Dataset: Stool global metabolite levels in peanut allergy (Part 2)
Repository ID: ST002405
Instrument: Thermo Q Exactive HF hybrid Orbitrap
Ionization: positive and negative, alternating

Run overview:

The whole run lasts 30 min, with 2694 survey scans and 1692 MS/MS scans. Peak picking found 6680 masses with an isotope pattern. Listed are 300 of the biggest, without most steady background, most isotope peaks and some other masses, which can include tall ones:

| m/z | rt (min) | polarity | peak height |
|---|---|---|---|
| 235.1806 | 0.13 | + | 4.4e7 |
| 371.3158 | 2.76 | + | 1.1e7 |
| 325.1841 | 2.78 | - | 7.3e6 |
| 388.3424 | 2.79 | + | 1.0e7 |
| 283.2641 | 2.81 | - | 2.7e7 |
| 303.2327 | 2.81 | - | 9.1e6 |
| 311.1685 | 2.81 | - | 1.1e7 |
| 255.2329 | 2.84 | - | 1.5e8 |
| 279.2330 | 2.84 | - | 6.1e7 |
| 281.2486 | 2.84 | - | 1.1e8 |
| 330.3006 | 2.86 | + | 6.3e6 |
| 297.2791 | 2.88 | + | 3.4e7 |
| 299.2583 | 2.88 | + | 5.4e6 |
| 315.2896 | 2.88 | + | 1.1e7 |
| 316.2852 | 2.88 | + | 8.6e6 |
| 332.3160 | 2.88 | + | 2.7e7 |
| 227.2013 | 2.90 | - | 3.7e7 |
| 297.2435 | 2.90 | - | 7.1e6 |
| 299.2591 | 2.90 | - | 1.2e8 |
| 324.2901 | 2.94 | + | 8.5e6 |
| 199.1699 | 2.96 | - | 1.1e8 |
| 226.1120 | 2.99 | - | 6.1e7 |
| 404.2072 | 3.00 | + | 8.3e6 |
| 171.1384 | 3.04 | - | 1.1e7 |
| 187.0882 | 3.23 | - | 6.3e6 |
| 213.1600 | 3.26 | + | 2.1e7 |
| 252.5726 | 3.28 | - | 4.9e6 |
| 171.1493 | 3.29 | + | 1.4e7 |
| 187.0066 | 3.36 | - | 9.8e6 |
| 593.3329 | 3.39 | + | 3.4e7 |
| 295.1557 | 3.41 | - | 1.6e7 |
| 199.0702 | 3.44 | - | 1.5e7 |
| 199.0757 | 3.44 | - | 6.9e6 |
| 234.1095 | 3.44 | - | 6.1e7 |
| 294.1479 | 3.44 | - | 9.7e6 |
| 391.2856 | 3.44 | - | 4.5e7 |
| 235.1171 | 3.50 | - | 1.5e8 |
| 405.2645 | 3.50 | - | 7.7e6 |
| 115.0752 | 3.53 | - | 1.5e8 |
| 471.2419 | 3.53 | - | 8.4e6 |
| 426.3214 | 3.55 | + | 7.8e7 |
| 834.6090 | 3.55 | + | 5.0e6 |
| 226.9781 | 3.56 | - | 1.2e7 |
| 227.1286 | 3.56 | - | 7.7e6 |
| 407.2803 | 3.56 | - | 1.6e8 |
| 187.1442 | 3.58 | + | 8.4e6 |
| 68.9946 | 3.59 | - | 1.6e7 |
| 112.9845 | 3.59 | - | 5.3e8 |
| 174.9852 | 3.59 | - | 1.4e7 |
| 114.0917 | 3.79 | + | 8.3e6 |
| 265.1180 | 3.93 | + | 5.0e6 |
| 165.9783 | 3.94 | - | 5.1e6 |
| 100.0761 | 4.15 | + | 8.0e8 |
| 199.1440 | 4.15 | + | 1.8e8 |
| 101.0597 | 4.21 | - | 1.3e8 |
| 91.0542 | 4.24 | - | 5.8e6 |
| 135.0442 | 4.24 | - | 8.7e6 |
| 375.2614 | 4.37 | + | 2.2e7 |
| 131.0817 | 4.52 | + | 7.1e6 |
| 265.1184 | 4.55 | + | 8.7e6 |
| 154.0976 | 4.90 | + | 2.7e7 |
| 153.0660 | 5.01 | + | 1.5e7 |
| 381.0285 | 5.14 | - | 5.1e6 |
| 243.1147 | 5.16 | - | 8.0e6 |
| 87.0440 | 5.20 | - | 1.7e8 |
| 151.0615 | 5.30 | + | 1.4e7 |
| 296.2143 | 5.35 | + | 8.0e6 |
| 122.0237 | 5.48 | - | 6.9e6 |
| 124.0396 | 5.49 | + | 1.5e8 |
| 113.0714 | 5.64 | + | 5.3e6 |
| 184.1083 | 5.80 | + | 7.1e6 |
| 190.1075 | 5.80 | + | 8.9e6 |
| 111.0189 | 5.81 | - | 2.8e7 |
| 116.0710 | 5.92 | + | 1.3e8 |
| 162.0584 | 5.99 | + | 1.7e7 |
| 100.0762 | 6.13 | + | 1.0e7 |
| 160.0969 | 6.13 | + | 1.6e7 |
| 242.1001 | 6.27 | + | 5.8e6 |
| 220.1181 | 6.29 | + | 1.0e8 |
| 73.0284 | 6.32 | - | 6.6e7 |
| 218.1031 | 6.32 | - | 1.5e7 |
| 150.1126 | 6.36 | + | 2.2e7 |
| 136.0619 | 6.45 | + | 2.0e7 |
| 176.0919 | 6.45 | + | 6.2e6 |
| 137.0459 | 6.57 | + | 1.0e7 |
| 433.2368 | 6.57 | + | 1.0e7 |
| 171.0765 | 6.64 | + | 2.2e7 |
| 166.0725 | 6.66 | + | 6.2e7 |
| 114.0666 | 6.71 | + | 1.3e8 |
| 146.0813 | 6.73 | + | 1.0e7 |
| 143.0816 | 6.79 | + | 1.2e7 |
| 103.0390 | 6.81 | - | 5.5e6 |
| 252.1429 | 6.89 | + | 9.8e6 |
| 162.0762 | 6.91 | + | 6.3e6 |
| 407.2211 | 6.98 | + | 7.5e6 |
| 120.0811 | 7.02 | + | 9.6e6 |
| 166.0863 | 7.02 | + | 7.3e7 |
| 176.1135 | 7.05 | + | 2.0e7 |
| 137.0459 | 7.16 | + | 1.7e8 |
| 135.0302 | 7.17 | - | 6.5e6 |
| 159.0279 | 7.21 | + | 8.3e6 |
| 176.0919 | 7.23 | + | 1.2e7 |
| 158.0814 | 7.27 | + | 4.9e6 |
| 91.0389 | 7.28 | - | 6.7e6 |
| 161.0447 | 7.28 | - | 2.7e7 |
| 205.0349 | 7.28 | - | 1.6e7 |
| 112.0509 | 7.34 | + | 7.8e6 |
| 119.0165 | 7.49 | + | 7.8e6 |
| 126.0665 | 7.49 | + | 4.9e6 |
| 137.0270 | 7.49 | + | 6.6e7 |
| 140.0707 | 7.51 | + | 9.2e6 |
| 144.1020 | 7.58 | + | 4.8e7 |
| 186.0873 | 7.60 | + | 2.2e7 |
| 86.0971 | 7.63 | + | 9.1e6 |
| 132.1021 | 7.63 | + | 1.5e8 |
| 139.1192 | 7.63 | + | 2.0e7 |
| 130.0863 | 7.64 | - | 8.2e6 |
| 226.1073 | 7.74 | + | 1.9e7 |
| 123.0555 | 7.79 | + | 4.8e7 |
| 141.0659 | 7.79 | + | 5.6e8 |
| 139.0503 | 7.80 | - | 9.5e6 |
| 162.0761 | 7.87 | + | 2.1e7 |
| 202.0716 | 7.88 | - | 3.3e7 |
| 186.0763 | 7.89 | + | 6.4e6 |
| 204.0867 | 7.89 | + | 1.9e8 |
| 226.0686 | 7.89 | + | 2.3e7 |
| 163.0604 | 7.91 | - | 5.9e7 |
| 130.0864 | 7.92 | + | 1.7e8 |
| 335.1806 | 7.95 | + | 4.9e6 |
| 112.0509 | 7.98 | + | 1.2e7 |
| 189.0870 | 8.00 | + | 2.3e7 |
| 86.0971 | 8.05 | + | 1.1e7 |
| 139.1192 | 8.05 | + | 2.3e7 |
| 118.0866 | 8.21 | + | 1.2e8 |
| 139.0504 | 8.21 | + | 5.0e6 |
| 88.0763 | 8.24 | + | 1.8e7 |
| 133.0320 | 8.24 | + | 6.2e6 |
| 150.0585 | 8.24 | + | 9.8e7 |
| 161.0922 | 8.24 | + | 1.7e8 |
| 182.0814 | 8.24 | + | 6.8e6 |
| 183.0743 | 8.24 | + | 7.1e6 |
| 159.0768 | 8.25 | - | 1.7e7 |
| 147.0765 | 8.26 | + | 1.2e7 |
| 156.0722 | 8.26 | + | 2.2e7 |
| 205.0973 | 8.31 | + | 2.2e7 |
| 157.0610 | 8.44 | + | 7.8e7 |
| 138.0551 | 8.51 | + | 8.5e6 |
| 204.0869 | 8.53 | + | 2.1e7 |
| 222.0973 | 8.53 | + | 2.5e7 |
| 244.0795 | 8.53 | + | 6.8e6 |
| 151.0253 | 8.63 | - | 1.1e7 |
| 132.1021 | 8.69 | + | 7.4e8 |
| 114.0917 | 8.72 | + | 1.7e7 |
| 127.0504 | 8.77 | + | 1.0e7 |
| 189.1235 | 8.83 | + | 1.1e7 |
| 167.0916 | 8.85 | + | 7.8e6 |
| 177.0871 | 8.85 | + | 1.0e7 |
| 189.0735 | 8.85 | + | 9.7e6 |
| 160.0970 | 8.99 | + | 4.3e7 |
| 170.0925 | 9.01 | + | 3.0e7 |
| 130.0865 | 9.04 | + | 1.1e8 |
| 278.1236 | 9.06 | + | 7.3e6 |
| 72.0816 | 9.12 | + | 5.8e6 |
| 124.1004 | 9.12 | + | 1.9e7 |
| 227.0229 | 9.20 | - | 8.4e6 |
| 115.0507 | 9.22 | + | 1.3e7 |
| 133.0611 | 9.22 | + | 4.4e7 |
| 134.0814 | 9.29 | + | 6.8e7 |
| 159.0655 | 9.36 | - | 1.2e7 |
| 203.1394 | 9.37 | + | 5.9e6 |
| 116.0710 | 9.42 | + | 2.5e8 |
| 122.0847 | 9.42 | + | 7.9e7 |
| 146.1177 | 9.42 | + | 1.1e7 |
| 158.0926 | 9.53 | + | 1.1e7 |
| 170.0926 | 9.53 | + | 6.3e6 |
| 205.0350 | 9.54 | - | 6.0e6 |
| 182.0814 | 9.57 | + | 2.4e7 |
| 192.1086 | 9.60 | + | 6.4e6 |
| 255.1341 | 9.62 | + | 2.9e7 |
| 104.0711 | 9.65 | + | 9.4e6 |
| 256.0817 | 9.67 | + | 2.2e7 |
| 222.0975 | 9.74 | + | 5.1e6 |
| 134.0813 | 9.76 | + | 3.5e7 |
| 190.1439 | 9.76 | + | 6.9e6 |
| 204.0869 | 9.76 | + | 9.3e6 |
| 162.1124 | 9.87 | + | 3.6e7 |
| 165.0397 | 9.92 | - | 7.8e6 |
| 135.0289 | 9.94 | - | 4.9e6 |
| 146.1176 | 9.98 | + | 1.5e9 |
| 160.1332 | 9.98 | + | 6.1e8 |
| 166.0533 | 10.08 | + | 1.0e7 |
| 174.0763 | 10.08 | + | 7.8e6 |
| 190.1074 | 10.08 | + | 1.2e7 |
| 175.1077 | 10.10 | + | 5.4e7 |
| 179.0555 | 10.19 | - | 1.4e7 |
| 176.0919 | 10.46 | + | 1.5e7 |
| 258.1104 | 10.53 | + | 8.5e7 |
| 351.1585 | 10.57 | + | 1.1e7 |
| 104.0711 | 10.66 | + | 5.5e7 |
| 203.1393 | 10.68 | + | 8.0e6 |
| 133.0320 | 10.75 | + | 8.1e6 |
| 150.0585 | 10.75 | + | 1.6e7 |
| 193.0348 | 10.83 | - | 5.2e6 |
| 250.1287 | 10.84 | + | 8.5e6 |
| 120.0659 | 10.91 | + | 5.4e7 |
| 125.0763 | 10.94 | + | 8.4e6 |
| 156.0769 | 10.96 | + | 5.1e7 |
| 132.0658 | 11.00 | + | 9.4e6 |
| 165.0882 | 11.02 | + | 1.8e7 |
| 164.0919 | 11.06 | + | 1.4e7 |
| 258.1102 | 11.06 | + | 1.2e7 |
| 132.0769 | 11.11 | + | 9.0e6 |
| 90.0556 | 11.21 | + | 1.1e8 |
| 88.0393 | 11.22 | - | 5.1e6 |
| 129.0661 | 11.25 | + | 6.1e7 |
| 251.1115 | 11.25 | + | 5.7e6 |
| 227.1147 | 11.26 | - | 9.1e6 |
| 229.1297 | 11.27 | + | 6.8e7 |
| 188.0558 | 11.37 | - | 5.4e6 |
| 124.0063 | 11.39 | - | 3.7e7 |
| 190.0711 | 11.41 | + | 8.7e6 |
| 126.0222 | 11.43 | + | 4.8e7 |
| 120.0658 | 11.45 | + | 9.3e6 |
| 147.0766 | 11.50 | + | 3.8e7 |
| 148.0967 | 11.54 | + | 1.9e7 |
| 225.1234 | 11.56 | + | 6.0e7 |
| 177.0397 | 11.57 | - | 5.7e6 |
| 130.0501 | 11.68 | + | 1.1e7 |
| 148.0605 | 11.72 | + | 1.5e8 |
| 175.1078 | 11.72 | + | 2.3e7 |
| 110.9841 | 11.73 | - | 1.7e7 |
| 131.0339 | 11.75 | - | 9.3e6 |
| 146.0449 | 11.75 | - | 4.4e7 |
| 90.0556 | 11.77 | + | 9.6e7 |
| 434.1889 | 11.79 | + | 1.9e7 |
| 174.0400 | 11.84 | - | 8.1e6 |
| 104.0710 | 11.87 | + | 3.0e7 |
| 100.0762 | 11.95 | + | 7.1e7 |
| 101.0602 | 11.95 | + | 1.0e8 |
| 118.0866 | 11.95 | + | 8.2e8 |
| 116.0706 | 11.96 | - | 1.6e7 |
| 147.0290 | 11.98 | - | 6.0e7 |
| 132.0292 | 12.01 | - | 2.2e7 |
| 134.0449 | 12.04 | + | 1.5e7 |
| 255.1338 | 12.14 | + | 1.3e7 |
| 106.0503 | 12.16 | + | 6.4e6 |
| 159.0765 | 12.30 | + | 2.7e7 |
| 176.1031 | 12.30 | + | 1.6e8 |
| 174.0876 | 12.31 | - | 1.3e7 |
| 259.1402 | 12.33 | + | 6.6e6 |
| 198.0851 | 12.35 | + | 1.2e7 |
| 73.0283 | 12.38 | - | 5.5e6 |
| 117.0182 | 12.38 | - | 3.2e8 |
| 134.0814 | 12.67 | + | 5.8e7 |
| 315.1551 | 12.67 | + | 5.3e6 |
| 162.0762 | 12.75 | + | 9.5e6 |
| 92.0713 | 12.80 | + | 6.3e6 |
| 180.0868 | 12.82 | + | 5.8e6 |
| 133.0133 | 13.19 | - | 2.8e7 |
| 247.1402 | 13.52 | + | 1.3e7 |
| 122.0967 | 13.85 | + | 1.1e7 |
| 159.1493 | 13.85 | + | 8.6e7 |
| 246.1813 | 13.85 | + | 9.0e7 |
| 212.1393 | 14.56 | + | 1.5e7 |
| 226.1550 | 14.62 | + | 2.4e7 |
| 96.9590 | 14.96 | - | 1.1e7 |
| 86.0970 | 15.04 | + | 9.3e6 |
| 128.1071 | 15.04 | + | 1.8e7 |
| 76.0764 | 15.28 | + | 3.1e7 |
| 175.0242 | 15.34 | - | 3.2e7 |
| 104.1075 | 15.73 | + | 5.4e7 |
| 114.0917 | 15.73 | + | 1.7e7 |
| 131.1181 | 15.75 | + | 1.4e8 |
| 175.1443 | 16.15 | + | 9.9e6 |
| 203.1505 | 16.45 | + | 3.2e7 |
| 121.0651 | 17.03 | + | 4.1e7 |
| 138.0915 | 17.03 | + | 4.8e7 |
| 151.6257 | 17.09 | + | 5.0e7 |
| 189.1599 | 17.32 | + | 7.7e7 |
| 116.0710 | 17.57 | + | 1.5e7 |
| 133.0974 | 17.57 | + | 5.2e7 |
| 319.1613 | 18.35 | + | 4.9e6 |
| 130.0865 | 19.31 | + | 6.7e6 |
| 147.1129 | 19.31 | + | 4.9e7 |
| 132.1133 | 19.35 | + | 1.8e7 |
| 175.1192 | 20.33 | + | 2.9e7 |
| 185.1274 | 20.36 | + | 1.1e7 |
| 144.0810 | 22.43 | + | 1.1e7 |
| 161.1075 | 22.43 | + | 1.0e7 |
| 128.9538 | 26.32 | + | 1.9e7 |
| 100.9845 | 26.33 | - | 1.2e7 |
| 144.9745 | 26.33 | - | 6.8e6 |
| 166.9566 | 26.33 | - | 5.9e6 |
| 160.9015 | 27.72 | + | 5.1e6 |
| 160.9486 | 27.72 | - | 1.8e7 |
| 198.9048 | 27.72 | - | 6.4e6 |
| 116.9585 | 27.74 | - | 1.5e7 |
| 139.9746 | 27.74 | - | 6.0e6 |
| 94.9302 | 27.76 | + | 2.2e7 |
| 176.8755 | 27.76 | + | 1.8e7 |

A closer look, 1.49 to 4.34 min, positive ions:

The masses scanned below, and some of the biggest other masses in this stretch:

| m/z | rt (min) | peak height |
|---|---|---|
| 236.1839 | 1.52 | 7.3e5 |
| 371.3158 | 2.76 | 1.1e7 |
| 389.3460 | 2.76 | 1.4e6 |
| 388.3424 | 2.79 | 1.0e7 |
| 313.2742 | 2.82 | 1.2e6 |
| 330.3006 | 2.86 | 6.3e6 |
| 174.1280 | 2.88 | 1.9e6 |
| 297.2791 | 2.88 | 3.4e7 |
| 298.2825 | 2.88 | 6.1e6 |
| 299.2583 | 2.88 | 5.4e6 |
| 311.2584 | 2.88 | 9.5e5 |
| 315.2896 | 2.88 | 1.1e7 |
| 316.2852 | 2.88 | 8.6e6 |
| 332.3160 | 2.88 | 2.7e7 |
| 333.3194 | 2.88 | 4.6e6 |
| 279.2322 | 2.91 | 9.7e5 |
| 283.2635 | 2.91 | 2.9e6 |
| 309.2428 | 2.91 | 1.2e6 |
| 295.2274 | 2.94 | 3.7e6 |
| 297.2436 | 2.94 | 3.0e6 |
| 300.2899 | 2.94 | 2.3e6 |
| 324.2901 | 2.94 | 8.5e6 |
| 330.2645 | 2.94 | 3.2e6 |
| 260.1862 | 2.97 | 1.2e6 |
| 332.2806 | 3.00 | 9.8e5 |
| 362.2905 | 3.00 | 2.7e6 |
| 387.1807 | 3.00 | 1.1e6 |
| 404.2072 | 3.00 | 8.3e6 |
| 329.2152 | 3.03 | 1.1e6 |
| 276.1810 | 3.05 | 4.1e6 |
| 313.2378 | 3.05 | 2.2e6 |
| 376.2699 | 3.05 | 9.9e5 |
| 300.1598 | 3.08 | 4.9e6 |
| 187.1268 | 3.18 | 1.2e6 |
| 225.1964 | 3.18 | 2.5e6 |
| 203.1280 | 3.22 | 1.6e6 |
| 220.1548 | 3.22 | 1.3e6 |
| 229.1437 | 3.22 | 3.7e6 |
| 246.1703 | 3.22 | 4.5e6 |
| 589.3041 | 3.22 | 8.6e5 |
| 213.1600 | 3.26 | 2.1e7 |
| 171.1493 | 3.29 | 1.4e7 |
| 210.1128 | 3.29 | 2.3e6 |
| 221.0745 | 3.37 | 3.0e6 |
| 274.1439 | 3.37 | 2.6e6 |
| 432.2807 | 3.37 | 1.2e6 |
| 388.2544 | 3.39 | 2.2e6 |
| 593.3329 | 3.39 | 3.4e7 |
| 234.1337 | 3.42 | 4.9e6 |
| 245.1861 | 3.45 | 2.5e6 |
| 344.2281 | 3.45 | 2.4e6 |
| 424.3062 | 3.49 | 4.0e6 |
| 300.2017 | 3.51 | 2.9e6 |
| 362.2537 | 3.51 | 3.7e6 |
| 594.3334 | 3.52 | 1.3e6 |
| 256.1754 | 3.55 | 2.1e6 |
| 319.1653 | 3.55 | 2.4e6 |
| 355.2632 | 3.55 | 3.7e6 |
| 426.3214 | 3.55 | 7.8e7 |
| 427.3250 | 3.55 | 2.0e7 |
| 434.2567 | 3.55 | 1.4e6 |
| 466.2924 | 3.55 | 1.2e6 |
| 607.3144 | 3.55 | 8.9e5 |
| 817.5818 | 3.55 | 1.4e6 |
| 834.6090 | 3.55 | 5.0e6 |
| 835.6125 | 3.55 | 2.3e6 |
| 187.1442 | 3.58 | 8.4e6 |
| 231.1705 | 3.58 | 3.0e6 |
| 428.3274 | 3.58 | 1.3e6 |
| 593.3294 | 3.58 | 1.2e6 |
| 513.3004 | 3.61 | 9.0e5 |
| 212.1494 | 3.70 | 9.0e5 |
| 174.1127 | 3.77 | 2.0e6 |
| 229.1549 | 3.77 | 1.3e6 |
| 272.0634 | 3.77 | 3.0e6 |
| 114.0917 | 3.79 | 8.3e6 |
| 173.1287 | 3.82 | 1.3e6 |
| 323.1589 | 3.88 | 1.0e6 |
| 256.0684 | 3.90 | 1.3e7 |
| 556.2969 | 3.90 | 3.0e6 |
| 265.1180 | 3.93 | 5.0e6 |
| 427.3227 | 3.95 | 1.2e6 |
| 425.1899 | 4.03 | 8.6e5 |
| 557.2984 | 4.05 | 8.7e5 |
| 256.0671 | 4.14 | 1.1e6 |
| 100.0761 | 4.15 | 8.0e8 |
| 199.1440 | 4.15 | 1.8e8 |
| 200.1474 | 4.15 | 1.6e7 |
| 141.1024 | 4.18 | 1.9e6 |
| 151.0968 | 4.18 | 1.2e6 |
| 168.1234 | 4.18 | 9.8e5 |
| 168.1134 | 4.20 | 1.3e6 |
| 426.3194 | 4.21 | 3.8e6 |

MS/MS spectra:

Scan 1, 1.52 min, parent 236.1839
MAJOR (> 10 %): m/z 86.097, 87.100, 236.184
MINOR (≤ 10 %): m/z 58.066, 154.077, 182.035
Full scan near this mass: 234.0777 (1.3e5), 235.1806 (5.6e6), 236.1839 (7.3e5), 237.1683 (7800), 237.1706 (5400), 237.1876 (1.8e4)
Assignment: C14H23N2O+; most likely C14H22N2O as [M+H]+. No structure assigned. The selected precursor is its M+1 isotope peak. Confidence 0.92.

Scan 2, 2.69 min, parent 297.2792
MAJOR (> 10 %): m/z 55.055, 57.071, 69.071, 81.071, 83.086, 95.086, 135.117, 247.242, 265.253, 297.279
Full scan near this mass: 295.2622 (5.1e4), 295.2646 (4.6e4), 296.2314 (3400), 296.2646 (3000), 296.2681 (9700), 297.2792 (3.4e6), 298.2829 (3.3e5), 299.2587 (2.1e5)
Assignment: The ion is C19H37O2+. Confidence 0.97.
Peak assignments: 55.055 C4H7+ | 57.071 C4H9+ | 69.071 C5H9+ | 81.071 C6H9+ | 83.086 C6H11+ | 95.086 C7H11+ | 135.117 C10H15+ | 247.242 C18H31+ | 265.253 C18H33O+ loss of CH4O | 297.279 precursor

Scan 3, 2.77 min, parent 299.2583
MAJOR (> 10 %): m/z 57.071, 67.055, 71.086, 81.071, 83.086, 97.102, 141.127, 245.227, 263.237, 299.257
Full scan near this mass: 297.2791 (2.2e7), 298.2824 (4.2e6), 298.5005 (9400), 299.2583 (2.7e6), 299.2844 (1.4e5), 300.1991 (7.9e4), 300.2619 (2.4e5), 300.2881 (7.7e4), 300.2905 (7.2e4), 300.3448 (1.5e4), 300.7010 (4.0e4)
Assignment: C18H35O3+; most likely C18H34O3 as [M+H]+. No structure assigned. Confidence 0.82. Likely class: Fatty Acyls.
Ranked candidates for C18H34O3 [M+H]+: 9-Oxooctadecanoic acid, CCCCCCCCCC(=O)CCCCCCCC(=O)O: 0.46 | 10-Oxooctadecanoic acid, CCCCCCCCC(=O)CCCCCCCCC(=O)O: 0.05 | FA 18:1+1O, CCCCCCCCC1OC1CCCCCCCC(=O)O: 0.04 | none of these: 0.45
Peak assignments: 57.071 C4H9+ | 67.055 C5H7+ | 71.086 C5H11+ | 81.071 C6H9+ | 83.086 C6H11+ | 97.102 C7H13+ | 141.127 C9H17O+ | 245.227 C18H29+ loss of 3 H2O | 263.237 C18H31O+ loss of 2 H2O | 299.257 precursor

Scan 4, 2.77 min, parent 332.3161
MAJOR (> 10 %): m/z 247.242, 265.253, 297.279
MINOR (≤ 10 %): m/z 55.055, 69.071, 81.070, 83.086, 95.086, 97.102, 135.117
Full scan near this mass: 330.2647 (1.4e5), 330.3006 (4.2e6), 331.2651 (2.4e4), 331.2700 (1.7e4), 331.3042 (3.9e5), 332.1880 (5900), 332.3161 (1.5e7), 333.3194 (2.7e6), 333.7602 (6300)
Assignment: C19H42NO3+; most likely C19H38O3 as [M+NH4]+. No structure assigned. Confidence 0.95. Likely class: Fatty Acyls.
Ranked candidates for C19H38O3 [M+NH4]+: Methyl 12-hydroxyoctadecanoate, CCCCCCC(O)CCCCCCCCCCC(=O)OC: 0.14 | methyl 10-hydroxyoctadecanoate, CCCCCCCCC(O)CCCCCCCCC(=O)OC: 0.10 | methyl (9R)-9-hydroxyoctadecanoate, CCCCCCCCCC(O)CCCCCCCC(=O)OC: 0.08 | methyl 11-hydroxyoctadecanoate, CCCCCCCC(O)CCCCCCCCCC(=O)OC: 0.07 | methyl 13-hydroxyoctadecanoate, CCCCCC(O)CCCCCCCCCCCC(=O)OC: 0.03 | none of these: 0.58
Peak assignments: 55.055 C4H7+ | 69.071 C5H9+ | 81.070 C6H9+ | 83.086 C6H11+ | 95.086 C7H11+ | 97.102 C7H13+ | 135.117 C10H15+ | 247.242 C18H31+ | 265.253 C18H33O+ | 297.279 C19H37O2+ loss of H2O + NH3

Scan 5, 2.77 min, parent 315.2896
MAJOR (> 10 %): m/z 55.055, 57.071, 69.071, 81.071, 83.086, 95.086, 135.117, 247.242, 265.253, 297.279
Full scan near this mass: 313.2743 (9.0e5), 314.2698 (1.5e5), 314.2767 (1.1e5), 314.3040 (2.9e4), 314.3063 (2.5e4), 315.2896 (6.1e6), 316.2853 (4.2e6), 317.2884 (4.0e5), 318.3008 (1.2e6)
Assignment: Elutes with scan 4, and together they fit one molecule, C19H38O3, as [M+NH4]+ there and [M+H]+ here. So this ion is probably C19H39O3+.
Ranked candidates for C19H38O3 [M+H]+: methyl 11-hydroxyoctadecanoate, CCCCCCCC(O)CCCCCCCCCC(=O)OC: 0.09 | methyl 13-hydroxyoctadecanoate, CCCCCC(O)CCCCCCCCCCCC(=O)OC: 0.06 | methyl 6-hydroxyoctadecanoate, CCCCCCCCCCCCC(O)CCCCC(=O)OC: 0.05 | Octadecanoic acid, 7-hydroxy-, methyl ester, CCCCCCCCCCCC(O)CCCCCC(=O)OC: 0.05 | methyl (9R)-9-hydroxyoctadecanoate, CCCCCCCCCC(O)CCCCCCCC(=O)OC: 0.04 | none of these: 0.71
Peak assignments: 55.055 C4H7+ | 57.071 C4H9+ | 69.071 C5H9+ | 81.071 C6H9+ | 83.086 C6H11+ | 95.086 C7H11+ | 135.117 C10H15+ | 247.242 C18H31+ | 265.253 C18H33O+ | 297.279 C19H37O2+ loss of H2O

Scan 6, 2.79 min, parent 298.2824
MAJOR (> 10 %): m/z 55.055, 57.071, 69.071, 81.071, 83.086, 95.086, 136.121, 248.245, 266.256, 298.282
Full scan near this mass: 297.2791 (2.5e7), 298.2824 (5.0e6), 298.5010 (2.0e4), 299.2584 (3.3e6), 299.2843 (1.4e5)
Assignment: The ion is C19H37O2+. The selected precursor is its M+1 isotope peak. Confidence 0.95.

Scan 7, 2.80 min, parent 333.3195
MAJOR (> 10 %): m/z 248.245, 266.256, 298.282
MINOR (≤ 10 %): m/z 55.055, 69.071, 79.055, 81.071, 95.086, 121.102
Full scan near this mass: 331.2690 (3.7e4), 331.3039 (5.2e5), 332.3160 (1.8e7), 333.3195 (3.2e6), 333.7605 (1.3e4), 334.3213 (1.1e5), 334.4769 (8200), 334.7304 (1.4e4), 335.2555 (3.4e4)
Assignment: The ion is C19H42NO3+. The selected precursor is its M+1 isotope peak.

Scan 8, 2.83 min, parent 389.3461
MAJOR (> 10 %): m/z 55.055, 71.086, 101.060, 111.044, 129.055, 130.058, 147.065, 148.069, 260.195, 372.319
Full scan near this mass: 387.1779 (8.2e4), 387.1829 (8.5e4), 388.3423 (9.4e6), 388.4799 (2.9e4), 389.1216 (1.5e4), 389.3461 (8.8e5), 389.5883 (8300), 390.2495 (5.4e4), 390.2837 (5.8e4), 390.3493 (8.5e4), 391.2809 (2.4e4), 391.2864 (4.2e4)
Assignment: [M+NH4]+ of C22H42O4, probably Di(2-ethylhexyl) adipate, CCCCC(CC)COC(=O)CCCCC(=O)OCC(CC)CCCC. Confidence 0.72. Likely class: Fatty Acyls. The selected precursor is its M+1 isotope peak.

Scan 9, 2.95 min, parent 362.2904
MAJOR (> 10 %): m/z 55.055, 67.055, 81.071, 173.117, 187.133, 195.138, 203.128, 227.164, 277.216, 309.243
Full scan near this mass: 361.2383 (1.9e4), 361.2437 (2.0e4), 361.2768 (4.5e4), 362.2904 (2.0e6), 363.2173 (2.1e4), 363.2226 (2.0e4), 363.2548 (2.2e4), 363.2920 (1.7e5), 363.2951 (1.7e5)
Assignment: C19H40NO5+; most likely C19H36O5 as [M+NH4]+. No structure assigned. Confidence 0.97. Likely class: Fatty Acyls.
Peak assignments: 55.055 C4H7+ | 67.055 C5H7+ | 81.071 C6H9+ | 173.117 C9H17O3+ | 187.133 C10H19O3+ | 195.138 C12H19O2+ | 203.128 C10H19O4+ | 277.216 C18H29O2+ | 309.243 C19H33O3+ loss of 2 H2O + NH3

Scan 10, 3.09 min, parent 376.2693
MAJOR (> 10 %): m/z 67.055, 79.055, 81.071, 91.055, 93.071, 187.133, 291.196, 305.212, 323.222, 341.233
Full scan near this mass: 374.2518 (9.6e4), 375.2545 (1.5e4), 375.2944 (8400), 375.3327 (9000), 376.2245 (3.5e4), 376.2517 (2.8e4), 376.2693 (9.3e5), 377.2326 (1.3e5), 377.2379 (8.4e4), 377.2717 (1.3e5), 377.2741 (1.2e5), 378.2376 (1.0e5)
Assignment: Neutral losses: H2O + NH3 to 341.233. Candidate ion formulas, none certain: C19H38NO6+ 0.77. If C19H38NO6+: assigned ions: 341.233 C19H33O5+, 323.222 C19H31O4+, 305.212 C19H29O3+, 291.196 C18H27O3+, 187.133 C10H19O3+, 93.071 C7H9+, 91.055 C7H7+, 81.071 C6H9+, 79.055 C6H7+, 67.055 C5H7+.

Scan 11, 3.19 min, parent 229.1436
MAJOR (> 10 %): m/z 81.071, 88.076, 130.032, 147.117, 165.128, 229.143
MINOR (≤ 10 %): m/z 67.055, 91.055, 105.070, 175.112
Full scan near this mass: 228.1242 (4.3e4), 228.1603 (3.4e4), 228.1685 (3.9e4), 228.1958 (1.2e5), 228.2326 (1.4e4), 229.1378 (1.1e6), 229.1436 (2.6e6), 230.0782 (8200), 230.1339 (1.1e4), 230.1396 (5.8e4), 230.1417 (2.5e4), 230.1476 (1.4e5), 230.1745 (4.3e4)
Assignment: Neutral losses: 3 H2O to 175.112, CH2O2 + H2O to 165.128. Low-mass fragments fit 165.128 C11H17O+, 81.071 C6H9+, 67.055 C5H7+.

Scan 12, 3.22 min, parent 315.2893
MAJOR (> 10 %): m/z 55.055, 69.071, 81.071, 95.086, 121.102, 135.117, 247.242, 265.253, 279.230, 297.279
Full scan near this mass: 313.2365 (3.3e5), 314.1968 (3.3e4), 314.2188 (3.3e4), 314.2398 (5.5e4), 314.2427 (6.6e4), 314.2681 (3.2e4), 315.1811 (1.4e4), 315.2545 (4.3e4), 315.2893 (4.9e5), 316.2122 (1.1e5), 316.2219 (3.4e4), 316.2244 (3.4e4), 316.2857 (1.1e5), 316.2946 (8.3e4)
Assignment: This mass peaks at the same time as that of scan 4, and the two masses fit one molecule, C19H38O3, as [M+NH4]+ there and [M+H]+ here. That would make the ion C19H39O3+.
Ranked candidates for C19H38O3 [M+H]+: methyl 11-hydroxyoctadecanoate, CCCCCCCC(O)CCCCCCCCCC(=O)OC: 0.09 | methyl 13-hydroxyoctadecanoate, CCCCCC(O)CCCCCCCCCCCC(=O)OC: 0.06 | methyl 6-hydroxyoctadecanoate, CCCCCCCCCCCCC(O)CCCCC(=O)OC: 0.05 | Octadecanoic acid, 7-hydroxy-, methyl ester, CCCCCCCCCCCC(O)CCCCCC(=O)OC: 0.05 | methyl (9R)-9-hydroxyoctadecanoate, CCCCCCCCCC(O)CCCCCCCC(=O)OC: 0.04 | none of these: 0.71
Peak assignments: 55.055 C4H7+ | 69.071 C5H9+ | 81.071 C6H9+ | 95.086 C7H11+ | 121.102 C9H13+ | 135.117 C10H15+ | 247.242 C18H31+ | 265.253 C18H33O+ | 297.279 C19H37O2+ loss of H2O

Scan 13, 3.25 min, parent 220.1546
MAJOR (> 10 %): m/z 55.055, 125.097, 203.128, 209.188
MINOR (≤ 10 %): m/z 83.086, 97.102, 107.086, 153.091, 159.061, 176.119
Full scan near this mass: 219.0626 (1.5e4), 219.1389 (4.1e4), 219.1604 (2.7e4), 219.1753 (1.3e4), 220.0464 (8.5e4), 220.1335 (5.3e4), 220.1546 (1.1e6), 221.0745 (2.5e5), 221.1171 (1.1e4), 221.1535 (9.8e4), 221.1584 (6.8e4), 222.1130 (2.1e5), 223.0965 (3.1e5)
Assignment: Neutral losses: NH3 to 203.128. Candidate ion formulas, none certain: C10H22NO4+ 0.94. If C10H22NO4+: fragments: 203.128 C10H19O4+, 153.091 C9H13O2+, 125.097 C8H13O+, 107.086 C8H11+, 97.102 C7H13+, 83.086 C6H11+, 55.055 C4H7+.

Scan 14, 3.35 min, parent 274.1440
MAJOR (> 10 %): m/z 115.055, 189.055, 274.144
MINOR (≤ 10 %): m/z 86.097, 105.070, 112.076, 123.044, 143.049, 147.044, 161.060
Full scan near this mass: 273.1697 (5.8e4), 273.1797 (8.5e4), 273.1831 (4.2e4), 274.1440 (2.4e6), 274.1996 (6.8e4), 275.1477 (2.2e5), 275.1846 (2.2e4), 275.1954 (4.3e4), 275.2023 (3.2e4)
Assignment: [M+H]+ of C16H19NO3; best candidate, uncertain: O=C(C=CC=Cc1ccc(O)c(O)c1)N1CCCCC1. Confidence 0.62.
Ranked candidates for C16H19NO3 [M+H]+: O=C(C=CC=Cc1ccc(O)c(O)c1)N1CCCCC1: 0.62 | O=C(C=CC=Cc1cccc(O)c1O)N1CCCCC1 (in silico): 0.03 | none of these: 0.35
Peak assignments: 86.097 C5H12N+ | 105.070 C8H9+ | 112.076 C6H10NO+ | 115.055 C9H7+ | 123.044 C7H7O2+ | 143.049 C10H7O+ | 147.044 C9H7O2+ | 161.060 C10H9O2+ | 189.055 C11H9O3+ loss of C5H11N | 274.144 precursor

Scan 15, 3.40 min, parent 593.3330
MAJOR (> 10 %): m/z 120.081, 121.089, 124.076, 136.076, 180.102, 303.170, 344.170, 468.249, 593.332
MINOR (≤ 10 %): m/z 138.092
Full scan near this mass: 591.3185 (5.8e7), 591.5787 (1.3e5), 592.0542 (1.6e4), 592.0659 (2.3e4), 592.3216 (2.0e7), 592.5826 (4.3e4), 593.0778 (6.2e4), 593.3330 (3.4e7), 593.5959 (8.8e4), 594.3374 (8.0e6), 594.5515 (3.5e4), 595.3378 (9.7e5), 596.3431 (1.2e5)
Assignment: [M+H]+ of C33H44N4O6, probably Urobilinogen, CCC1=C(C)C(Cc2[nH]c(Cc3[nH]c(CC4NC(=O)C(C)=C4CC)c(C)c3CCC(=O)O)c(CCC(=O)O)c2C)NC1=O. Confidence 0.70. Likely class: Tetrapyrroles and derivatives.
Ranked candidates for C33H44N4O6 [M+H]+: Urobilinogen, CCC1=C(C)C(Cc2[nH]c(Cc3[nH]c(CC4NC(=O)C(C)=C4CC)c(C)c3CCC(=O)O)c(CCC(=O)O)c2C)NC1=O: 0.70 | CCC1=C(C)C(Cc2[nH]c(Cc3[nH]c(CC4NC(=O)C(CC)=C4C)c(C)c3CCC(=O)O)c(CCC(=O)O)c2C)NC1=O: 0.06 | none of these: 0.24
Peak assignments: 120.081 C8H10N+ | 121.089 C8H11N+• | 124.076 C7H10NO+ | 136.076 C8H10NO+ | 138.092 C8H12NO+ | 180.102 C10H14NO2+ | 303.170 C17H23N2O3+ | 344.170 C14H24N4O6+• | 468.249 C26H34N3O5+ | 593.332 precursor

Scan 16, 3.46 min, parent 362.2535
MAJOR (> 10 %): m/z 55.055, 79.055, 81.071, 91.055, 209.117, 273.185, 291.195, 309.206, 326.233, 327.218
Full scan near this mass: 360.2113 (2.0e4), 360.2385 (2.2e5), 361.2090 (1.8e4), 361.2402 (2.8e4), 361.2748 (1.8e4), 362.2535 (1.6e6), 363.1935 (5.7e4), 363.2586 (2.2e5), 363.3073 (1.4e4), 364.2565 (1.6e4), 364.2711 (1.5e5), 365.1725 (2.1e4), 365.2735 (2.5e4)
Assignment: Tentative composition C18H36NO6+. Confidence 0.59.
Peak assignments: 55.055 C4H7+ | 79.055 C6H7+ | 81.071 C6H9+ | 91.055 C7H7+ | 273.185 C18H25O2+ | 291.195 C18H27O3+ | 309.206 C18H29O4+ loss of 2 H2O + NH3 | 326.233 C18H32NO4+ loss of 2 H2O | 327.218 C18H31O5+ loss of H2O + NH3

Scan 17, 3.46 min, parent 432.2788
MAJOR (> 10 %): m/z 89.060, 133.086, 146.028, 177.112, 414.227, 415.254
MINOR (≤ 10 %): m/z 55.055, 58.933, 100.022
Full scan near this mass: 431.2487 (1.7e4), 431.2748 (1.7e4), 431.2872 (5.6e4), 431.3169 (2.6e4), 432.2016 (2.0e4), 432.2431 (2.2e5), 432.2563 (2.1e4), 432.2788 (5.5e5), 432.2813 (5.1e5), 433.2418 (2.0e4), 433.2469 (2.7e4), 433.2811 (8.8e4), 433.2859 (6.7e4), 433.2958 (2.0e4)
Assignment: [M+NH4]+ of C18H38O10, probably Nonaethylene glycol, OCCOCCOCCOCCOCCOCCOCCOCCOCCO. Confidence 0.84. Likely class: Organooxygen compounds. The spectrum may be mixed.
Ranked candidates for C18H38O10 [M+NH4]+: Nonaethylene glycol, OCCOCCOCCOCCOCCOCCOCCOCCOCCO: 0.84 | none of these: 0.16
Peak assignments: 89.060 C4H9O2+ (piece *CCOCCO) | 133.086 C6H13O3+ (piece *CCOCCOCCO) | 177.112 C8H17O4+ (piece *CCOCCOCCOCCO) | 415.254 C18H39O10+ loss of NH3

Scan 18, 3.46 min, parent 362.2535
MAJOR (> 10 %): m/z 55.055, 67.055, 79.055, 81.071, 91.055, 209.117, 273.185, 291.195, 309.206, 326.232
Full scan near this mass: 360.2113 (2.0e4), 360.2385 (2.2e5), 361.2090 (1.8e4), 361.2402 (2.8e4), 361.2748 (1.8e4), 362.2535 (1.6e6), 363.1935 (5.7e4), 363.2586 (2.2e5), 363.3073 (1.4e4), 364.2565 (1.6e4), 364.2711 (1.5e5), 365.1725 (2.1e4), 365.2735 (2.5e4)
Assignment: Tentative composition C18H36NO6+. Confidence 0.50.
Ranked candidates for C18H32O6 [M+NH4]+: delta14-10-PhytoF, CCC(O)C=CC1OC(C(O)CCCCCCCC(=O)O)CC1O: 0.21 | delta14-9-PhytoF, CCC(O)C=CC(O)C1CC(O)C(CCCCCCCC(=O)O)O1: 0.07 | FA 18:2+4O, CCC(O)C1CC(O)C(C=CC(O)CCCCCCCC(=O)O)O1: 0.04 | none of these: 0.68
Peak assignments: 55.055 C4H7+ | 67.055 C5H7+ | 79.055 C6H7+ | 81.071 C6H9+ | 91.055 C7H7+ | 273.185 C18H25O2+ | 291.195 C18H27O3+ | 309.206 C18H29O4+ loss of 2 H2O + NH3

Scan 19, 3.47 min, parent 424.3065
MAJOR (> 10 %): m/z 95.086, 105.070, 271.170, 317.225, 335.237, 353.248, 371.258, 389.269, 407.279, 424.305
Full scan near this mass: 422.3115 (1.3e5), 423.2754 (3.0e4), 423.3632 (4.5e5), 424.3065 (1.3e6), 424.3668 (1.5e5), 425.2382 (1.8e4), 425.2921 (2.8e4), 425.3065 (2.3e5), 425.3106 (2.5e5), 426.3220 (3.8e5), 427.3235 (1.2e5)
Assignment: [M+NH4]+ of C24H38O5; best candidate, uncertain: 3-alpha-7-beta-12-keto, CC(CCC(=O)O)C1CCC2C3C(O)CC4CC(O)CCC4(C)C3CC(=O)C12C. Confidence 0.51. Likely class: Steroids and steroid derivatives.
Ranked candidates for C24H38O5 [M+NH4]+: 3-alpha-7-beta-12-keto, CC(CCC(=O)O)C1CCC2C3C(O)CC4CC(O)CCC4(C)C3CC(=O)C12C: 0.51 | CC(CCC(=O)O)C1CCC2C3CC(O)C4CC(O)CCC4(C)C3CC(=O)C12C: 0.04 | none of these: 0.45
Peak assignments: 95.086 C7H11+ | 105.070 C8H9+ | 335.237 C24H31O+ | 353.248 C24H33O2+ | 371.258 C24H35O3+ loss of 2 H2O + NH3 | 389.269 C24H37O4+ loss of H2O + NH3 | 407.279 C24H39O5+ loss of NH3 | 424.305 precursor

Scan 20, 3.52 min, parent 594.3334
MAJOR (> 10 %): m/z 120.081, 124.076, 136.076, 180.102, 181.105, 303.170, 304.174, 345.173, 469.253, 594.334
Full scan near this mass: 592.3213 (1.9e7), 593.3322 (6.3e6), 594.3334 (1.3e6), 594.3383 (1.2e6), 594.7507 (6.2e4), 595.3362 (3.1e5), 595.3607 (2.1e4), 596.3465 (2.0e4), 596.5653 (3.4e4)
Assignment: Low-mass fragments fit 136.076 C8H10NO+, 124.076 C7H10NO+, 120.081 C8H10N+. The spectrum may be mixed.

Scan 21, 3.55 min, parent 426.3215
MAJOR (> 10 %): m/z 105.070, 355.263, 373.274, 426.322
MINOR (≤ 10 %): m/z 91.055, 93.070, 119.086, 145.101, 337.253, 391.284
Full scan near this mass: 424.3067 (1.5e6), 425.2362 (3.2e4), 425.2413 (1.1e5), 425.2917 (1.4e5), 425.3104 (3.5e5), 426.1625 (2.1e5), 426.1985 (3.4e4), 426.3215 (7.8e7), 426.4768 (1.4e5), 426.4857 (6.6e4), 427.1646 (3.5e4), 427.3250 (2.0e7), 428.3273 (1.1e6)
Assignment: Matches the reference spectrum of cholic acid. Formula C24H40O5, ion [M+NH4]+, structure CC(CCC(=O)O)C1CCC2C3C(O)CC4CC(O)CCC4(C)C3CC(O)C12C. Belongs to Lipids and lipid-like molecules > Steroids and steroid derivatives.
Peak assignments: 91.055 C7H7+ | 93.070 C7H9+ | 105.070 C8H9+ | 119.086 C9H11+ | 145.101 C11H13+ | 337.253 C24H33O+ | 355.263 C24H35O2+ | 373.274 C24H37O3+ loss of 2 H2O + NH3 | 426.322 precursor

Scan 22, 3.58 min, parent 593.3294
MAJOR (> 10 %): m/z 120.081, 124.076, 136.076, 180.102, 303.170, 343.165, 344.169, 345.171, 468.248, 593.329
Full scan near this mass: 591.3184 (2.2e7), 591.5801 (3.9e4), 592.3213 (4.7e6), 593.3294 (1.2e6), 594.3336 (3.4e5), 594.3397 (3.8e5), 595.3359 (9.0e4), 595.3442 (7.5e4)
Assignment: Low-mass fragments fit 136.076 C8H10NO+, 124.076 C7H10NO+, 120.081 C8H10N+.

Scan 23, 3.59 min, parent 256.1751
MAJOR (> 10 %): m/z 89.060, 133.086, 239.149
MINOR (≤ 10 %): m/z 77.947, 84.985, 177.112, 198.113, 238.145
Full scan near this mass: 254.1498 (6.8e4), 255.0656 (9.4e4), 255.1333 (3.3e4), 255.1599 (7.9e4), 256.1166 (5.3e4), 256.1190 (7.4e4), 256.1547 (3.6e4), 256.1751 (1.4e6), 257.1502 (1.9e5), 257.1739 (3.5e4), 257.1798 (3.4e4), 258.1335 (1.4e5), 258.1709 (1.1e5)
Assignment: [M+NH4]+ of C10H22O6, probably pentaethylene glycol, OCCOCCOCCOCCOCCO. Confidence 0.89. Likely class: Organooxygen compounds.
Ranked candidates for C10H22O6 [M+NH4]+: pentaethylene glycol, OCCOCCOCCOCCOCCO: 0.89 | none of these: 0.11
Peak assignments: 89.060 C4H9O2+ (piece *CCOCCO) | 133.086 C6H13O3+ (piece *CCOCCOCCO) | 177.112 C8H17O4+ (piece *CCOCCOCCOCCO) | 239.149 C10H23O6+ loss of NH3

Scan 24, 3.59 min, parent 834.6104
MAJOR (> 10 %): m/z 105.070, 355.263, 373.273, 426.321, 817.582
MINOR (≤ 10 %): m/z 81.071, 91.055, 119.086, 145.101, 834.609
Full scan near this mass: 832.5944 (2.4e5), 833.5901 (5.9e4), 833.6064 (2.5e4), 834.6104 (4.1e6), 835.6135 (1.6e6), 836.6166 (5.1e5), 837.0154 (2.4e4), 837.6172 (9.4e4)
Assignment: Appears at about the same time as scan 21, and together they fit one molecule, C24H40O5, as [M+NH4]+ there and [2M+NH4]+ here. [2M+NH4]+ of C24H40O5; best candidate, uncertain: cholic acid, CC(CCC(=O)O)C1CCC2C3C(O)CC4CC(O)CCC4(C)C3CC(O)C12C. Confidence 0.53. Likely class: Steroids and steroid derivatives. This ion alone may not settle the call.
Peak assignments: 81.071 C6H9+ | 91.055 C7H7+ | 105.070 C8H9+ | 119.086 C9H11+ | 145.101 C11H13+ | 355.263 C24H35O2+ | 373.273 C24H37O3+ | 426.321 C24H44NO5+ | 817.582 C48H81O10+ loss of NH3 | 834.609 precursor

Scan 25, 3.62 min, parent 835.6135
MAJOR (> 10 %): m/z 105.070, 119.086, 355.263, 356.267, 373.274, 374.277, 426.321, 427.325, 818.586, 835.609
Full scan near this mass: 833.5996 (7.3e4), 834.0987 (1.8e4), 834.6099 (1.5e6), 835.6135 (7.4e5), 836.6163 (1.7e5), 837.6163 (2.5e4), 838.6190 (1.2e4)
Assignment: Neutral losses: NH3 to 818.586. Low-mass fragments fit 119.086 C9H11+, 105.070 C8H9+.

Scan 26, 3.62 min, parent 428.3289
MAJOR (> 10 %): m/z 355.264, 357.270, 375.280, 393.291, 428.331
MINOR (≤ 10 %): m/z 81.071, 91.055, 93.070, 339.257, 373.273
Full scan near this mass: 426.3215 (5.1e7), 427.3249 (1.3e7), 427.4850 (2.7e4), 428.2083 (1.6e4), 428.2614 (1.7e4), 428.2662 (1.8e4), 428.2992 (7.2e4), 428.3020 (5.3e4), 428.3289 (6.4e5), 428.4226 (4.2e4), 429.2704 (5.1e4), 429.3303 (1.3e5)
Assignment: The ion is C24H44NO5+. The selected precursor is its M+2 isotope peak.

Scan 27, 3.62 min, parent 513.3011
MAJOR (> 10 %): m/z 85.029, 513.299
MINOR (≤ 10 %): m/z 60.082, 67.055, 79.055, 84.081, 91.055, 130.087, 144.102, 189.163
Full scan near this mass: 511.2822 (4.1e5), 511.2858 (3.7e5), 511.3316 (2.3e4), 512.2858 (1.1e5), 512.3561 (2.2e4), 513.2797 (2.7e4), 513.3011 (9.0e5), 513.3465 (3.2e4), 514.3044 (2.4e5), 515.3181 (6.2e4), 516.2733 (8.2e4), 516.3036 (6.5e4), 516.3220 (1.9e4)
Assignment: Low-mass fragments fit 130.087 C6H12NO2+, 91.055 C7H7+, 85.029 C4H5O2+, 84.081 C5H10N+, 79.055 C6H7+, 67.055 C5H7+.

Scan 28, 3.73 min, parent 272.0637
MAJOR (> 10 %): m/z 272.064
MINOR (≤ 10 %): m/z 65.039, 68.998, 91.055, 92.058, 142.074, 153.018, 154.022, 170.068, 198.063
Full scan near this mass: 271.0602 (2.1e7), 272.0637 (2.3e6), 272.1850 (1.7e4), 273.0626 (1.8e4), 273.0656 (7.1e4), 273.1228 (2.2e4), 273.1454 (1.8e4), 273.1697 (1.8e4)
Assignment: Neutral losses: C2H2O3 to 198.063. Low-mass fragments fit 91.055 C7H7+.

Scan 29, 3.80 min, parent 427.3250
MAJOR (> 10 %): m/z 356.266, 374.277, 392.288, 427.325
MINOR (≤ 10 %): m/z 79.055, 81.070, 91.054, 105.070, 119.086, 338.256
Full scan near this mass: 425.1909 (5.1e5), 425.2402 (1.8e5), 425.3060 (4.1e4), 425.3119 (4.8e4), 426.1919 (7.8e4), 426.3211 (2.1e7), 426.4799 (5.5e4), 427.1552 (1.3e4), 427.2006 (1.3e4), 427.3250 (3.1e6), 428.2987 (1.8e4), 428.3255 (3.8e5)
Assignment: The ion is C24H44NO5+. The selected precursor is its M+1 isotope peak.

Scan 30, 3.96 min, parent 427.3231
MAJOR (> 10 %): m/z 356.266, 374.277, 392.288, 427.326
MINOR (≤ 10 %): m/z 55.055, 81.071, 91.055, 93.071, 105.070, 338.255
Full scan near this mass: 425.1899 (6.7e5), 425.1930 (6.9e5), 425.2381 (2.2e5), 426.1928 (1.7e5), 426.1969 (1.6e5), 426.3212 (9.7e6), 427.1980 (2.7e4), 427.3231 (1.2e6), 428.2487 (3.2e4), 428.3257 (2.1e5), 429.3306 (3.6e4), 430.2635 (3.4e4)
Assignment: The ion is C24H44NO5+. The selected precursor is its M+1 isotope peak.

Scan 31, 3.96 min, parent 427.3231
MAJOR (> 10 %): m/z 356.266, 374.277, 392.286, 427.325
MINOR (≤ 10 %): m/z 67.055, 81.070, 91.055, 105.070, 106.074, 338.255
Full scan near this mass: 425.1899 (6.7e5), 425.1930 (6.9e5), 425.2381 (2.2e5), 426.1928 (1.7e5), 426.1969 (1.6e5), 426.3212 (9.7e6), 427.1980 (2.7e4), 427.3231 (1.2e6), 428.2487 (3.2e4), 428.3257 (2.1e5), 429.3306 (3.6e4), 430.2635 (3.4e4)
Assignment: The ion is C24H44NO5+. The selected precursor is its M+1 isotope peak.

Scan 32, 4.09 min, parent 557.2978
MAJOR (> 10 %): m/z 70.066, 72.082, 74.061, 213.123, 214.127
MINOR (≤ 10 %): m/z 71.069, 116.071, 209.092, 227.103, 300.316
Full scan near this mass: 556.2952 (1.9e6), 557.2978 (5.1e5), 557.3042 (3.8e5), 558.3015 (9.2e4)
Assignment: Tentative composition C29H41N4O7+. The call may need more than this one scan. Confidence 0.76.
Peak assignments: 70.066 C4H8N+ | 72.082 C4H10N+ | 74.061 C3H8NO+ | 116.071 C5H10NO2+ | 209.092 C10H13N2O3+ | 213.123 C10H17N2O3+ | 227.103 C10H15N2O4+

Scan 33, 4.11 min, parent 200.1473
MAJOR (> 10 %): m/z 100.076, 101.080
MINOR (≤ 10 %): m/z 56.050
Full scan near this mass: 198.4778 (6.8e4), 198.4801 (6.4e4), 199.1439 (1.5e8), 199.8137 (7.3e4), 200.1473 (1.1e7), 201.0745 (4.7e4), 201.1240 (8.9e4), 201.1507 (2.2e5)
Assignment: The ion is C10H19N2O2+. The selected precursor is its M+1 isotope peak. Confidence 0.97.

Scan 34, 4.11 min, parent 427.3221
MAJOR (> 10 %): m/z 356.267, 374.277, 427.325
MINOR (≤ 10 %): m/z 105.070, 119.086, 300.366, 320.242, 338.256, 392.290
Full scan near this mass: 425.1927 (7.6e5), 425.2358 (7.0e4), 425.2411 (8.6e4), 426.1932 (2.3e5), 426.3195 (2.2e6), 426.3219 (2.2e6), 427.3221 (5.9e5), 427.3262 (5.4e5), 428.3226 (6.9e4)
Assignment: Low-mass fragments fit 119.086 C9H11+, 105.070 C8H9+.

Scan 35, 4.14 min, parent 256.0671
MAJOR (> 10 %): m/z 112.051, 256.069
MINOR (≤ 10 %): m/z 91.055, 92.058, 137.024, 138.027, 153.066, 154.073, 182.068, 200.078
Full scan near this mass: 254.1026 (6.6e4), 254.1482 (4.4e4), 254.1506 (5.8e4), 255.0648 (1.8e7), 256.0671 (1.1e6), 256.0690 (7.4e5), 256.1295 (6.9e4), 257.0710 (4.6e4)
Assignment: Low-mass fragments fit 112.051 C4H6N3O+. Candidate ion formulas, none certain: C8H10N5O5+ 0.13.

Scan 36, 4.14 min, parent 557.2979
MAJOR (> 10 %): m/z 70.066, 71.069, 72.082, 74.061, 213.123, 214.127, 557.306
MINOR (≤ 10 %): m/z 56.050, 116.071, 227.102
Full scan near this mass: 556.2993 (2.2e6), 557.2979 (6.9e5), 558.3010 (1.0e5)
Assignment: Low-mass fragments fit 116.071 C5H10NO2+, 74.061 C3H8NO+, 72.082 C4H10N+, 70.066 C4H8N+.

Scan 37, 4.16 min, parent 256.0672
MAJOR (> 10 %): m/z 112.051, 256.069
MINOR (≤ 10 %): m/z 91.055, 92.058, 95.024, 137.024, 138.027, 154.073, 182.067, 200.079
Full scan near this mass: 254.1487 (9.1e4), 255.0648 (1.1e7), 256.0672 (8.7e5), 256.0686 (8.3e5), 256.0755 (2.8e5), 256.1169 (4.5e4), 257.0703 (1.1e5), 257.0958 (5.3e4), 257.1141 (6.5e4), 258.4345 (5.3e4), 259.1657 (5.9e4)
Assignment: Low-mass fragments fit 112.051 C4H6N3O+, 95.024 C4H3N2O+. Candidate ion formulas, none certain: C8H10N5O5+ 0.14. The spectrum may be mixed.

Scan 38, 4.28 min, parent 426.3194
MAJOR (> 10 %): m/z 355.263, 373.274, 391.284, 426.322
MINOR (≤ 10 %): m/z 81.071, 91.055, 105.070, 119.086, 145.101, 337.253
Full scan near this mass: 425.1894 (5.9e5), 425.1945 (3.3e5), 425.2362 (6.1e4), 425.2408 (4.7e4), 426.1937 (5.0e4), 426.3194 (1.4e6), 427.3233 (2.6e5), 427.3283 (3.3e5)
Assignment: [M+NH4]+ of C24H40O5; best candidate, uncertain: cholic acid, CC(CCC(=O)O)C1CCC2C3C(O)CC4CC(O)CCC4(C)C3CC(O)C12C. Confidence 0.55.
Ranked candidates for C24H40O5 [M+NH4]+: cholic acid, CC(CCC(=O)O)C1CCC2C3C(O)CC4CC(O)CCC4(C)C3CC(O)C12C: 0.55 | Muricholic acid, CC(CCC(=O)O)C1CCC2C3C(O)C(O)C4CC(O)CCC4(C)C3CCC12C: 0.07 | none of these: 0.38
Peak assignments: 81.071 C6H9+ | 91.055 C7H7+ | 105.070 C8H9+ | 119.086 C9H11+ | 145.101 C11H13+ | 337.253 C24H33O+ | 355.263 C24H35O2+ | 373.274 C24H37O3+ loss of 2 H2O + NH3 | 391.284 C24H39O4+ loss of H2O + NH3 | 426.322 precursor

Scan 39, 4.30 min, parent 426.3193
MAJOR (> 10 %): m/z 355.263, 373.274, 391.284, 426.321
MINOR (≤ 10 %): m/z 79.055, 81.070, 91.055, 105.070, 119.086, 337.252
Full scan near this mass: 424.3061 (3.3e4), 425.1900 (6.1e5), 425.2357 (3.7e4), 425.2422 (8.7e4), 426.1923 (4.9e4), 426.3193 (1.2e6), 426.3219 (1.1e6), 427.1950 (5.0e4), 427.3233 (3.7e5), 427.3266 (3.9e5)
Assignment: [M+NH4]+ of C24H40O5; best candidate, uncertain: cholic acid, CC(CCC(=O)O)C1CCC2C3C(O)CC4CC(O)CCC4(C)C3CC(O)C12C. Confidence 0.55. Likely class: Steroids and steroid derivatives.
Ranked candidates for C24H40O5 [M+NH4]+: cholic acid, CC(CCC(=O)O)C1CCC2C3C(O)CC4CC(O)CCC4(C)C3CC(O)C12C: 0.55 | Muricholic acid, CC(CCC(=O)O)C1CCC2C3C(O)C(O)C4CC(O)CCC4(C)C3CCC12C: 0.07 | none of these: 0.38
Peak assignments: 79.055 C6H7+ | 81.070 C6H9+ | 91.055 C7H7+ | 105.070 C8H9+ | 119.086 C9H11+ | 337.252 C24H33O+ | 355.263 C24H35O2+ | 373.274 C24H37O3+ loss of 2 H2O + NH3 | 391.284 C24H39O4+ loss of H2O + NH3 | 426.321 precursor

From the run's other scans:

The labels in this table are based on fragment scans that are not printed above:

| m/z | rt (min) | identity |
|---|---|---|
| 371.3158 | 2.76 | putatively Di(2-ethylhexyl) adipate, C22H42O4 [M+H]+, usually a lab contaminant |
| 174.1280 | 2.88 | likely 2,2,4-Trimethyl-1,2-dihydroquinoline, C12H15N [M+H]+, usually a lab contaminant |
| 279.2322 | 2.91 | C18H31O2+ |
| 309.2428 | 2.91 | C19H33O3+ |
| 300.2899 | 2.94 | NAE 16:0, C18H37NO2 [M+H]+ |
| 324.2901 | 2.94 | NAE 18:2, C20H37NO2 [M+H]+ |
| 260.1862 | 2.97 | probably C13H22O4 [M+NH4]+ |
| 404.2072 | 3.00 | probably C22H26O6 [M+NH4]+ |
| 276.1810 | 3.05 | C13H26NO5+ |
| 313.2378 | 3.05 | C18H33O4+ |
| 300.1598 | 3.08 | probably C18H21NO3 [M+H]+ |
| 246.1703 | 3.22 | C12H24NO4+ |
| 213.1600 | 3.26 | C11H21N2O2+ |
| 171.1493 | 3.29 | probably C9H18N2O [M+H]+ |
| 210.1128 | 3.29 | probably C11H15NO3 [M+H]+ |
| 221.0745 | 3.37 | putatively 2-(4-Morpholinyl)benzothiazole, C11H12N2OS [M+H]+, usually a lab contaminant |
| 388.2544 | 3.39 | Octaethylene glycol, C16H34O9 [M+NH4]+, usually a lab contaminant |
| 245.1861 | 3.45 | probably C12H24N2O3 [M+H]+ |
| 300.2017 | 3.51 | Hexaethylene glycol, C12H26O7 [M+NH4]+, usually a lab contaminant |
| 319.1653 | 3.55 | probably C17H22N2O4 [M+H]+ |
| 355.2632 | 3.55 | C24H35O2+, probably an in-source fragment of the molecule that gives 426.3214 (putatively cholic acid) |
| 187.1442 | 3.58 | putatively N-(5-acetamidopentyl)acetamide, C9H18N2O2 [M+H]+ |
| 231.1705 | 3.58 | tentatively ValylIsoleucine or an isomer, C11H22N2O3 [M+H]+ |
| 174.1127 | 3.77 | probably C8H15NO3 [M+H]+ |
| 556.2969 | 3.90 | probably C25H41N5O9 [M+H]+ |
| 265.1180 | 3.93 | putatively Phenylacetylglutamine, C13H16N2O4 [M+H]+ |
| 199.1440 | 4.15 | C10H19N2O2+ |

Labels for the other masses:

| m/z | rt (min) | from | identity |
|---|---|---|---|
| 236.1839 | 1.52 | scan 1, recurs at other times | perhaps an isotope peak of C14H23N2O+ (perhaps background, or a peak's tail) |
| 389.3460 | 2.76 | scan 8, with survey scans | probably an isotope peak of 388.3424 |
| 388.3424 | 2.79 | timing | probably [M+NH4]+ of the molecule that gives 371.3158 (putatively Di(2-ethylhexyl) adipate), usually a lab contaminant |
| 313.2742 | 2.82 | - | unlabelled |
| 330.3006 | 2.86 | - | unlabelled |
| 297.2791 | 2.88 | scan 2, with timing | probably [M+H-H2O]+ of the molecule that gives 332.3160 (C19H38O3) |
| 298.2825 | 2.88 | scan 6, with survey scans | probably an isotope peak of 297.2791 |
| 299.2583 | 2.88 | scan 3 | probably C18H34O3 [M+H]+ |
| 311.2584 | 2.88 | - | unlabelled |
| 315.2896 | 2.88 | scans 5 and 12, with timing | probably [M+H]+ of the molecule that gives 332.3160 (C19H38O3) |
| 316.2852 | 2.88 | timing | probably [M+NH4]+ of the molecule that gives 299.2583 (C18H34O3) |
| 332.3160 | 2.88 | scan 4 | probably C19H38O3 [M+NH4]+ |
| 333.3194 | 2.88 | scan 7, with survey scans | probably an isotope peak of 332.3160 |
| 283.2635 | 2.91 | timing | probably [M+H-NH3]+ of the molecule that gives 300.2899 (NAE 16:0) |
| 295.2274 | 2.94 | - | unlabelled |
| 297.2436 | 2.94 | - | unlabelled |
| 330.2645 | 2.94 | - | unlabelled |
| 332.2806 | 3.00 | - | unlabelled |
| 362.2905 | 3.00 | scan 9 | probably C19H36O5 [M+NH4]+ |
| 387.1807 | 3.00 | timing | probably [M+H]+ of the molecule that gives 404.2072 (C22H26O6) |
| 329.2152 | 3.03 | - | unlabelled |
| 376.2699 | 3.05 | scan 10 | unlabelled |
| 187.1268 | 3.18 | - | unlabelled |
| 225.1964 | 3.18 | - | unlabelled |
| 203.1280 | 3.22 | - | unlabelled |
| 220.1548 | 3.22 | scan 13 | unlabelled |
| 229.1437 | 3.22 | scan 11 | unlabelled |
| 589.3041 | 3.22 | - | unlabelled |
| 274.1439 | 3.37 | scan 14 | tentatively O=C(C=CC=Cc1ccc(O)c(O)c1)N1CCCCC1, C16H19NO3 [M+H]+ |
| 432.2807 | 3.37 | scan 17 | likely Nonaethylene glycol, C18H38O10 [M+NH4]+ (the spectrum may be mixed), usually a lab contaminant |
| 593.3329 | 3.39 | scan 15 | likely Urobilinogen, C33H44N4O6 [M+H]+ |
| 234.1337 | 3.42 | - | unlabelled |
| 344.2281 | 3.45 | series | probably a PEG-type polymer or detergent, one of a series with steps of C2H4O |
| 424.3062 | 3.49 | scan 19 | tentatively 3-alpha-7-beta-12-keto, C24H38O5 [M+NH4]+ |
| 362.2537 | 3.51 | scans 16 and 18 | tentatively C18H36NO6+ |
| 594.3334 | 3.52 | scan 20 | unlabelled |
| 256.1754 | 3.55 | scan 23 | likely pentaethylene glycol, C10H22O6 [M+NH4]+, usually a lab contaminant |
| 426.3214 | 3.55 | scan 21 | putatively cholic acid, C24H40O5 [M+NH4]+ |
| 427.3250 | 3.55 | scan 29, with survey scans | probably an isotope peak of 426.3214 |
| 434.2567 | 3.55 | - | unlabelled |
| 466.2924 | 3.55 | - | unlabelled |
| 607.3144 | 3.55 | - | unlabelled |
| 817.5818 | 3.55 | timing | probably [2M+H]+ of the molecule that gives 426.3214 (putatively cholic acid) |
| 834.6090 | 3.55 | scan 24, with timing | probably [2M+NH4]+ of the molecule that gives 426.3214 (putatively cholic acid) |
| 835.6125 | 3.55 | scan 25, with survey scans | probably an isotope peak of 834.6090 |
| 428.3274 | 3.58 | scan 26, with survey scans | probably an isotope peak of 426.3214 |
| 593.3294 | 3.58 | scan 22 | unlabelled |
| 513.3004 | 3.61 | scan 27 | unlabelled |
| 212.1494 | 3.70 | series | probably a PEG-type polymer or detergent, one of a series with steps of C2H4O |
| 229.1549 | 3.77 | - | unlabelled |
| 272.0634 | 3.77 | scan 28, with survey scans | probably an isotope peak of 271.0600 |
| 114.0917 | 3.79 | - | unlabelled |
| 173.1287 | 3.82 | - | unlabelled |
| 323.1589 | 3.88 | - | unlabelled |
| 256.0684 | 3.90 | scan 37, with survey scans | probably an isotope peak of 255.0650 |
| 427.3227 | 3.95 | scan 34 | unlabelled |
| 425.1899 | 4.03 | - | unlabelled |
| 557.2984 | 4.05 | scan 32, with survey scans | probably an isotope peak of 556.2969, and not the ion that its scan alone suggests |
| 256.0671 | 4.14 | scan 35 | unlabelled |
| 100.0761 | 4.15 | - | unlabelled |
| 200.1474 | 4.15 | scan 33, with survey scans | probably an isotope peak of 199.1440 |
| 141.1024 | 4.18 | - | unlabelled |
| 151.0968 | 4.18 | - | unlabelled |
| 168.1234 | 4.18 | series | probably a PEG-type polymer or detergent, one of a series with steps of C2H4O |
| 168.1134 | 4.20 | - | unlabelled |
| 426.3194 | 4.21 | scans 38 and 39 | tentatively cholic acid, C24H40O5 [M+NH4]+ |

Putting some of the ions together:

- At 2.76 min, 2 masses probably come from one molecule, putatively Di(2-ethylhexyl) adipate (C22H42O4), usually a lab contaminant: 371.3158 [M+H]+ and 388.3424 [M+NH4]+.
- At 2.88 min, 3 masses probably come from one molecule, C19H38O3: 332.3160 [M+NH4]+, 315.2896 [M+H]+ and 297.2791 [M+H-H2O]+.
- At 2.88 min, 2 masses probably come from one molecule, C18H34O3: 299.2583 [M+H]+ and 316.2852 [M+NH4]+.
- At 2.94 min, 2 masses probably come from one molecule, NAE 16:0 (C18H37NO2): 300.2899 [M+H]+ and 283.2635 [M+H-NH3]+.
- At 3.00 min, 2 masses probably come from one molecule, C22H26O6: 404.2072 [M+NH4]+ and 387.1807 [M+H]+.
- At 3.55 min, 4 masses probably come from one molecule, putatively cholic acid (C24H40O5): 426.3214 [M+NH4]+, 817.5818 [2M+H]+, 834.6090 [2M+NH4]+ and 355.2632 fragment.